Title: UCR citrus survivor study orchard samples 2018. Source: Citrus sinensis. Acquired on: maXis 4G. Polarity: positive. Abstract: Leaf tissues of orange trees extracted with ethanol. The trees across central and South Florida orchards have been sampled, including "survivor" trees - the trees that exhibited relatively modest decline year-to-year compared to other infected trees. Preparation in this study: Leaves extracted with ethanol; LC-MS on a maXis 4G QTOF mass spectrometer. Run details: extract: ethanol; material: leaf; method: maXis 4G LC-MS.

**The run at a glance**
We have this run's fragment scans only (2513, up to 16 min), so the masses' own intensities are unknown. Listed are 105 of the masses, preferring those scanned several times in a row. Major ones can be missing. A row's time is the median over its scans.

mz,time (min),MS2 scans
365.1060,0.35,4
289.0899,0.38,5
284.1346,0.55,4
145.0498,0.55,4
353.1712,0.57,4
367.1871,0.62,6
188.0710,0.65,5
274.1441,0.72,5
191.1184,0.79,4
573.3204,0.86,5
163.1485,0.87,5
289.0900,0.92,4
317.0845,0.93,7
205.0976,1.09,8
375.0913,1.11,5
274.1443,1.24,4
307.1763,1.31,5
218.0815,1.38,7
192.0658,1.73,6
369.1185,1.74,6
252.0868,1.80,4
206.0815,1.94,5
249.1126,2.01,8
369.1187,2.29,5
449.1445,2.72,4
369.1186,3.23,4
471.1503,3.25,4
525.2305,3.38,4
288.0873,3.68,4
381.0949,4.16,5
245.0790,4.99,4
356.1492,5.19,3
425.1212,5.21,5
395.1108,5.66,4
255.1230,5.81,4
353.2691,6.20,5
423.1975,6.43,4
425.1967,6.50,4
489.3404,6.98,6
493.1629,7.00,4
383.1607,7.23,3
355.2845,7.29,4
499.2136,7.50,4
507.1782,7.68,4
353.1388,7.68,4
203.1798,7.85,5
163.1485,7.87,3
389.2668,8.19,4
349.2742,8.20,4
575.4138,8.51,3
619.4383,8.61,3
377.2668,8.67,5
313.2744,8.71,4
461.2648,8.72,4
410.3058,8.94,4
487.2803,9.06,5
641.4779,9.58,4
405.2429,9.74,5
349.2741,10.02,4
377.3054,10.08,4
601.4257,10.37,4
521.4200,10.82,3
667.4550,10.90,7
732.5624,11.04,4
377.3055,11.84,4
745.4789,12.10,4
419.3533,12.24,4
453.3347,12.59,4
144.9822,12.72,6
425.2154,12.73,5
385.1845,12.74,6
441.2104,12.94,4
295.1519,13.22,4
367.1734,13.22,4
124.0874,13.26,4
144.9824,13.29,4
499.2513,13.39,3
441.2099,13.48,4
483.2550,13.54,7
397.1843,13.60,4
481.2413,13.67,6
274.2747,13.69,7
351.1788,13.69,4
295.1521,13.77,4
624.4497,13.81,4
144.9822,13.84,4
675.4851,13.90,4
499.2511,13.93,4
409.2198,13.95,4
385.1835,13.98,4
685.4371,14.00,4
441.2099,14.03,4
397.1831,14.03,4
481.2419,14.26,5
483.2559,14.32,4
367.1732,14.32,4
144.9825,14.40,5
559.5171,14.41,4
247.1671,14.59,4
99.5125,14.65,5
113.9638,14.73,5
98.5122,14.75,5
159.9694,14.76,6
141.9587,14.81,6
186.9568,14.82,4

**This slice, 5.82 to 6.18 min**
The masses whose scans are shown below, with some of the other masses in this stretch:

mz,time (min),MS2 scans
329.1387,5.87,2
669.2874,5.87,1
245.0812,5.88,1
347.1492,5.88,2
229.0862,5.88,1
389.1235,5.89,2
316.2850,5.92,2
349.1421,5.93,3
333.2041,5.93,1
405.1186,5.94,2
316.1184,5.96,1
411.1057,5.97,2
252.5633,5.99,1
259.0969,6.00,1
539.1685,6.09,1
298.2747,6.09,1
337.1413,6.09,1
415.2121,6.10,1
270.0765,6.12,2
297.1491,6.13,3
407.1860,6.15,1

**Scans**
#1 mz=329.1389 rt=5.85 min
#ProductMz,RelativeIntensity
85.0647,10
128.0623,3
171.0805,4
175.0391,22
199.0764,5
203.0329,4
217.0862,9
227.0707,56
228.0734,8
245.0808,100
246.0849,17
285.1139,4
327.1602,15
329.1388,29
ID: The ion is C19H21O5+. Estimated probability 1.00. Class: Coumarins and derivatives.
Peak formulas, by exact mass:
- 85.0647: C5H9O+
- 171.0805: C12H11O+
- 175.0391: C10H7O3+
- 199.0764: C13H11O2+
- 217.0862: C13H13O3+
- 227.0707: C14H11O3+
- 245.0808: C14H13O4+
- 329.1388: C19H21O5+ (precursor)
Candidates for C19H22O6 [M+H-H2O]+, with the chance of each:
- CC(C)CC(=O)OC1C(O)c2c(ccc3ccc(=O)oc23)OC1(C)C 0.13
- other 0.87

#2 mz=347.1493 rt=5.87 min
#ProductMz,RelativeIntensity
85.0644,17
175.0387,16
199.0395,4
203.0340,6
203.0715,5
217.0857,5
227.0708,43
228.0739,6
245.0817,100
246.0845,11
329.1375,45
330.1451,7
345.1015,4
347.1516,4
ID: Likely formula C19H22O6 ([M+H]+, ion C19H23O6+). Estimated probability 1.00. Class: Coumarins and derivatives.
Peak formulas, by exact mass:
- 85.0644: C5H9O+
- 175.0387: C10H7O3+
- 203.0340: C11H7O4+
- 217.0857: C13H13O3+
- 227.0708: C14H11O3+
- 245.0817: C14H13O4+
- 329.1375: C19H21O5+
- 347.1516: C19H23O6+ (precursor)
Candidates for C19H22O6 [M+H]+, with the chance of each:
- CC(C)CC(=O)OC1C(O)c2c(ccc3ccc(=O)oc23)OC1(C)C 0.47
- CCC(C)C(=O)OC1C(O)c2c(ccc3ccc(=O)oc23)OC1(C)C 0.08
- CC(C)CC(=O)OC1c2c(ccc3ccc(=O)oc23)OC(C)(C)C1O 0.03
- other 0.42

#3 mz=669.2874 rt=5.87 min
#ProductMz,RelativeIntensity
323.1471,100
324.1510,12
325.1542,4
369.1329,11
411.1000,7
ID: Best ion formula, uncertain: C34H46NaO12+. Estimated probability 0.54.
Peak formulas, by exact mass:
- 323.1471: C15H24NaO6+
- 369.1329: C21H21O6+

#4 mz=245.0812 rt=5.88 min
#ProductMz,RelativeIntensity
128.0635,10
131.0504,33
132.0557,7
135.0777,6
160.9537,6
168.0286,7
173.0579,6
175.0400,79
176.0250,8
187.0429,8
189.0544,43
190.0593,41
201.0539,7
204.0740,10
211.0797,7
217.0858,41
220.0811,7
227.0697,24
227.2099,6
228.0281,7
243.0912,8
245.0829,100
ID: Neutral losses: H2O to 227.0697, CO to 217.0858.

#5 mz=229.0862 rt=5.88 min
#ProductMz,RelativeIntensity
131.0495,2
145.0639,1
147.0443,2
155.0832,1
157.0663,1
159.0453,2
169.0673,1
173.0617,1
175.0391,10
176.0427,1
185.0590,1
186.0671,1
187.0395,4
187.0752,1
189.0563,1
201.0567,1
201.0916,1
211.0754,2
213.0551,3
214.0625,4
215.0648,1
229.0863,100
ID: The ion is C14H13O3+. Estimated probability 1.00. Class: Coumarins and derivatives.
Peak formulas, by exact mass:
- 131.0495: C9H7O+
- 147.0443: C9H7O2+
- 175.0391: C10H7O3+
- 185.0590: C12H9O2+
- 187.0395: C11H7O3+
- 187.0752: C12H11O2+
- 201.0916: C13H13O2+
- 211.0754: C14H11O2+
- 213.0551: C13H9O3+
- 214.0625: C13H10O3+•
- 229.0863: C14H13O3+ (precursor)

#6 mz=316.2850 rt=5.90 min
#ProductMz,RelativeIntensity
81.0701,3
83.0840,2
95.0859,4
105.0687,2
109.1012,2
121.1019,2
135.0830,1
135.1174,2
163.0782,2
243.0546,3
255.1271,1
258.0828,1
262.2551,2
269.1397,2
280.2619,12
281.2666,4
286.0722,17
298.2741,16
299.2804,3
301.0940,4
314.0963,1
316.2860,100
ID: Likely formula C18H37NO3 ([M+H]+, ion C18H38NO3+).

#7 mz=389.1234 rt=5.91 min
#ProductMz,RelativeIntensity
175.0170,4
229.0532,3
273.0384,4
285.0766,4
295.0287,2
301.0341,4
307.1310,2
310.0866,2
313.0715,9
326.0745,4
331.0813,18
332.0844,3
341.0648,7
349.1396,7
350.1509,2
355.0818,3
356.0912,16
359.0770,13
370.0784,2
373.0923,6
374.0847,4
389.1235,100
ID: Tentatively Artemetin, COc1ccc(-c2oc3cc(OC)c(OC)c(O)c3c(=O)c2OC)cc1OC or a related isomer (C20H20O8, [M+H]+). Estimated probability 0.69. Class: Flavonoids.
Peak formulas, by exact mass:
- 285.0766: C16H13O5+
- 301.0341: C15H9O7+
- 313.0715: C17H13O6+
- 331.0813: C17H15O7+
- 341.0648: C18H13O7+
- 355.0818: C19H15O7+
- 359.0770: C18H15O8+
- 373.0923: C19H17O8+
- 389.1235: C20H21O8+ (precursor)
Candidates for C20H20O8 [M+H]+, with the chance of each:
- Artemetin, COc1ccc(-c2oc3cc(OC)c(OC)c(O)c3c(=O)c2OC)cc1OC 0.26
- Myricetin 3,7,3',4',5'-O-Methylether, COc1cc(O)c2c(=O)c(OC)c(-c3cc(OC)c(OC)c(OC)c3)oc2c1 0.04
- other 0.70

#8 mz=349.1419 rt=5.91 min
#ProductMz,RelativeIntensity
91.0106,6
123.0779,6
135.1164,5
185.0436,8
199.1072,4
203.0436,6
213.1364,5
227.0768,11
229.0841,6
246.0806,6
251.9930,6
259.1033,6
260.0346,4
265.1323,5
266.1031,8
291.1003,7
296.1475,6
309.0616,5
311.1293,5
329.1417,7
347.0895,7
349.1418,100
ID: The ion is C20H22NaO4+. Another ion of the same compound would help confirm this.

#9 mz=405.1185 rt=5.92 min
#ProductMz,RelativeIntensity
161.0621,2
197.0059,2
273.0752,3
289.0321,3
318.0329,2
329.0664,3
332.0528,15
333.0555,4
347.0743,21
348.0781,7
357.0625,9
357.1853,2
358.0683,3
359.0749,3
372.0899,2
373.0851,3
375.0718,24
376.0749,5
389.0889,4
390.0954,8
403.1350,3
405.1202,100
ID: Tentatively 5,7-Dihydroxy-3,6,8,3',4'-pentamethoxyflavone, COc1ccc(-c2oc3c(OC)c(O)c(OC)c(O)c3c(=O)c2OC)cc1OC or a related isomer (C20H20O9, [M+H]+).

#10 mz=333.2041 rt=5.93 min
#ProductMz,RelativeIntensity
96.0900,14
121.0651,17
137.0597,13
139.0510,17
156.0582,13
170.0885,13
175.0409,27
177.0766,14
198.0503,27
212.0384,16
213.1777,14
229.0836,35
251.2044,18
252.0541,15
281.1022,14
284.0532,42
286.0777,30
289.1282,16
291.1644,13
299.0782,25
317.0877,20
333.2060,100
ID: Best ion formula, uncertain: C18H30NaO4+. A better scan would help confirm this.

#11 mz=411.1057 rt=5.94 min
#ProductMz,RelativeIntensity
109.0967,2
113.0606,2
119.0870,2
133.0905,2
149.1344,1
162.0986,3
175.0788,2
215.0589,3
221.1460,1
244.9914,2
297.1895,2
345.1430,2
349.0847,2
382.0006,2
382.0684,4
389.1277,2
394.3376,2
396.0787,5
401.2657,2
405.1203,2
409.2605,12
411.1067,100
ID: Comes out with scan 7, and the two masses fit one molecule, C20H20O8, as [M+H]+ there and [M+Na]+ here. The ion is then C20H20NaO8+.

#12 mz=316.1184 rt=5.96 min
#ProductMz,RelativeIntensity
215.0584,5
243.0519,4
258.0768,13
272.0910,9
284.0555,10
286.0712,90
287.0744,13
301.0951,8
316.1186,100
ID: Likely formula C17H17NO5 ([M+H]+, ion C17H18NO5+). Estimated probability 0.98. Class: Quinolines and derivatives.
Peak formulas, by exact mass:
- 258.0768: C14H12NO4+
- 286.0712: C15H12NO5+
- 316.1186: C17H18NO5+ (precursor)

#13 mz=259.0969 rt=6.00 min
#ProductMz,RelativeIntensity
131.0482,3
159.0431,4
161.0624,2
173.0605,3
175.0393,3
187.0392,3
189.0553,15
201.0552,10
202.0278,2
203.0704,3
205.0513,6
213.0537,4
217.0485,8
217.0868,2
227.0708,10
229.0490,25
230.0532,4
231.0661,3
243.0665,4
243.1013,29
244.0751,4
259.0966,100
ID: Likely formula C15H14O4 ([M+H]+, ion C15H15O4+). Estimated probability 0.86.
Peak formulas, by exact mass:
- 173.0605: C11H9O2+
- 175.0393: C10H7O3+
- 187.0392: C11H7O3+
- 189.0553: C11H9O3+
- 201.0552: C12H9O3+
- 203.0704: C12H11O3+
- 217.0868: C13H13O3+
- 227.0708: C14H11O3+
- 229.0490: C13H9O4+
- 231.0661: C13H11O4+
- 243.0665: C14H11O4+
- 259.0966: C15H15O4+ (precursor)
Candidates for C15H14O4 [M+H]+, with the chance of each:
- Xanthoxyletin, COc1c2c(cc3oc(=O)ccc13)OC(C)(C)C=C2 0.24
- 5-Methoxyseselin, COc1cc2c(c3oc(=O)ccc13)C=CC(C)(C)O2 0.07
- other 0.69

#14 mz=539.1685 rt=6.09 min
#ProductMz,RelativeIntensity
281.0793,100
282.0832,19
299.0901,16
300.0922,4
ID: The ion is C30H28NaO8+. Estimated probability 0.99.
Peak formulas, by exact mass:
- 281.0793: C15H14NaO4+
- 299.0901: C15H16NaO5+

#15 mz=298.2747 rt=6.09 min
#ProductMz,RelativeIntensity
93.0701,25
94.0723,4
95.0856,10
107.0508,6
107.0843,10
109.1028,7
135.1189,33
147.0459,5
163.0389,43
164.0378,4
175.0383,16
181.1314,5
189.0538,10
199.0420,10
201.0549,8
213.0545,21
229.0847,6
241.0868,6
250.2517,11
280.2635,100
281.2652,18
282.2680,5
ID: The ion is C18H36NO2+. Some main peaks are unassigned, so the spectrum may be mixed.

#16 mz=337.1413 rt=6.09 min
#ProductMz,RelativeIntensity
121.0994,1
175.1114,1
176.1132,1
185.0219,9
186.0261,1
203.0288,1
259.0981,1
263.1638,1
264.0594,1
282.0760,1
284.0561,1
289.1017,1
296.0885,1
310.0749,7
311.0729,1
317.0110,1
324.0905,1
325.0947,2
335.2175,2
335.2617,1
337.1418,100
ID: Likely formula C19H22O4 ([M+Na]+, ion C19H22NaO4+).

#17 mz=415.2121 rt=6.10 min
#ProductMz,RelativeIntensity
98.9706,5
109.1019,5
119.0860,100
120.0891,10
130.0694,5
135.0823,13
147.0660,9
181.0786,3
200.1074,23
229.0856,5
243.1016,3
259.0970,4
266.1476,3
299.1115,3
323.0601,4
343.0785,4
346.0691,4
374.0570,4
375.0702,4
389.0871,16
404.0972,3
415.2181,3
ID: Likely formula C24H30O6 ([M+H]+, ion C24H31O6+). Estimated probability 0.82.
Peak formulas, by exact mass:
- 109.1019: C8H13+
- 119.0860: C9H11+
- 147.0660: C6H11O4+
- 229.0856: C14H13O3+
- 259.0970: C15H15O4+

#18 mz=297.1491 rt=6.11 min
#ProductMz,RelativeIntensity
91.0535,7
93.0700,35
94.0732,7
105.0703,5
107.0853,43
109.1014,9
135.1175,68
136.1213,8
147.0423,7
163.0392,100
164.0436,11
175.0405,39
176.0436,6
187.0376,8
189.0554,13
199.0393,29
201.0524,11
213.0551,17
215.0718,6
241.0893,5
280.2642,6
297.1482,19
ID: The ion is C19H21O3+. Estimated probability 1.00. Class: Prenol lipids.
Peak formulas, by exact mass:
- 91.0535: C7H7+
- 93.0700: C7H9+
- 105.0703: C8H9+
- 107.0853: C8H11+
- 109.1014: C8H13+
- 135.1175: C10H15+
- 163.0392: C9H7O3+
- 189.0554: C11H9O3+
- 199.0393: C12H7O3+
- 213.0551: C13H9O3+
- 297.1482: C19H21O3+ (precursor)

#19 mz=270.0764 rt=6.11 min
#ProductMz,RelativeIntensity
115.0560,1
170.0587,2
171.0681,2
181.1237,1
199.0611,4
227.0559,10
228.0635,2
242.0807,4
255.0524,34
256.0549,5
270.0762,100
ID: Best ion formula, uncertain: C15H12NO4+. A better scan would help confirm this. Estimated probability 0.76.
Peak formulas, by exact mass:
- 242.0807: C14H12NO3+
- 255.0524: C14H9NO4+•
- 270.0762: C15H12NO4+ (precursor)

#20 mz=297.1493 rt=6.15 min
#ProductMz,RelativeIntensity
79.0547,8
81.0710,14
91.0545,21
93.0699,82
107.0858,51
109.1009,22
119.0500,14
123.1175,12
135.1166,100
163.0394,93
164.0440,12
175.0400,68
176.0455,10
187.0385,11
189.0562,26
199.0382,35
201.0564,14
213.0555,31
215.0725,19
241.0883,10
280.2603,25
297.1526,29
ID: The ion is C19H21O3+. Estimated probability 1.00. Class: Prenol lipids.
Peak formulas, by exact mass:
- 79.0547: C6H7+
- 81.0710: C6H9+
- 91.0545: C7H7+
- 93.0699: C7H9+
- 107.0858: C8H11+
- 109.1009: C8H13+
- 119.0500: C8H7O+
- 123.1175: C9H15+
- 135.1166: C10H15+
- 163.0394: C9H7O3+
- 175.0400: C10H7O3+
- 187.0385: C11H7O3+
- 199.0382: C12H7O3+
- 213.0555: C13H9O3+

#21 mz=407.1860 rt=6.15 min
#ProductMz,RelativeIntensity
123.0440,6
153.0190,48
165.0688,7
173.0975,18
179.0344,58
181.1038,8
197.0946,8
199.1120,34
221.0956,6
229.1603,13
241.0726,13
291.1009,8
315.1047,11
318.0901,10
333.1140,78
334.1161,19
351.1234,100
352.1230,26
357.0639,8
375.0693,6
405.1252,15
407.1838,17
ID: Tentatively Sigmoidin E, CC(C)=CCc1cc(C2CC(=O)c3c(O)cc(O)cc3O2)cc2c1OC(C)(C)C=C2 or a related isomer (C25H26O5, [M+H]+). Estimated probability 0.51.
Peak formulas, by exact mass:
- 123.0440: C7H7O2+
- 153.0190: C7H5O4+
- 179.0344: C9H7O4+
- 199.1120: C14H15O+
- 221.0956: C16H13O+
- 291.1009: C19H15O3+
- 351.1234: C21H19O5+
- 407.1838: C25H27O5+ (precursor)
Candidates for C25H26O5 [M+H]+, with the chance of each:
- Sigmoidin E, CC(C)=CCc1cc(C2CC(=O)c3c(O)cc(O)cc3O2)cc2c1OC(C)(C)C=C2 0.16
- other 0.84

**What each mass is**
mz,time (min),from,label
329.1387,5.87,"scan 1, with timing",probably [M+H-H2O]+ of the molecule that gives 347.1492 (C19H22O6)
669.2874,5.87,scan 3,tentatively C34H46NaO12+
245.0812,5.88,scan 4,unknown
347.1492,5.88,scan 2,probably C19H22O6 [M+H]+
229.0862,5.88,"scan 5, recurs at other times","C14H13O3+ (perhaps background, or a peak's tail)"
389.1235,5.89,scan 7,"tentatively Artemetin or an isomer, C20H20O8 [M+H]+"
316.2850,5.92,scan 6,probably C18H37NO3 [M+H]+
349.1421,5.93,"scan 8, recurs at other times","probably C20H22NaO4+ (perhaps background, or a peak's tail)"
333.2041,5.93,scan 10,tentatively C18H30NaO4+
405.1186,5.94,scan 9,"tentatively 5,7-Dihydroxy-3,6,8,3',4'-pentamethoxyflavone or an isomer, C20H20O9 [M+H]+"
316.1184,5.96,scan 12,probably C17H17NO5 [M+H]+
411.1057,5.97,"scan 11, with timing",probably [M+Na]+ of the molecule that gives 389.1235 (tentatively Artemetin or an isomer)
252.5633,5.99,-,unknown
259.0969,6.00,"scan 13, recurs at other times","probably C15H14O4 [M+H]+ (perhaps background, or a peak's tail)"
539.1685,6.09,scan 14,C30H28NaO8+
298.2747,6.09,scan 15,probably C18H36NO2+ (the spectrum may be mixed)
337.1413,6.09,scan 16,probably C19H22O4 [M+Na]+
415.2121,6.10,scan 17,probably C24H30O6 [M+H]+
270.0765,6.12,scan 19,tentatively C15H12NO4+
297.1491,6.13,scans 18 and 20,C19H21O3+
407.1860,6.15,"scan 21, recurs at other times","tentatively Sigmoidin E or an isomer, C25H26O5 [M+H]+ (perhaps background, or a peak's tail)"

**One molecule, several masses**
- At 5.88 min, 2 masses probably come from one molecule, C19H22O6: 347.1492 [M+H]+ and 329.1387 [M+H-H2O]+.
- At 5.89 min, 2 masses probably come from one molecule, tentatively Artemetin or an isomer (C20H20O8): 389.1235 [M+H]+ and 411.1057 [M+Na]+.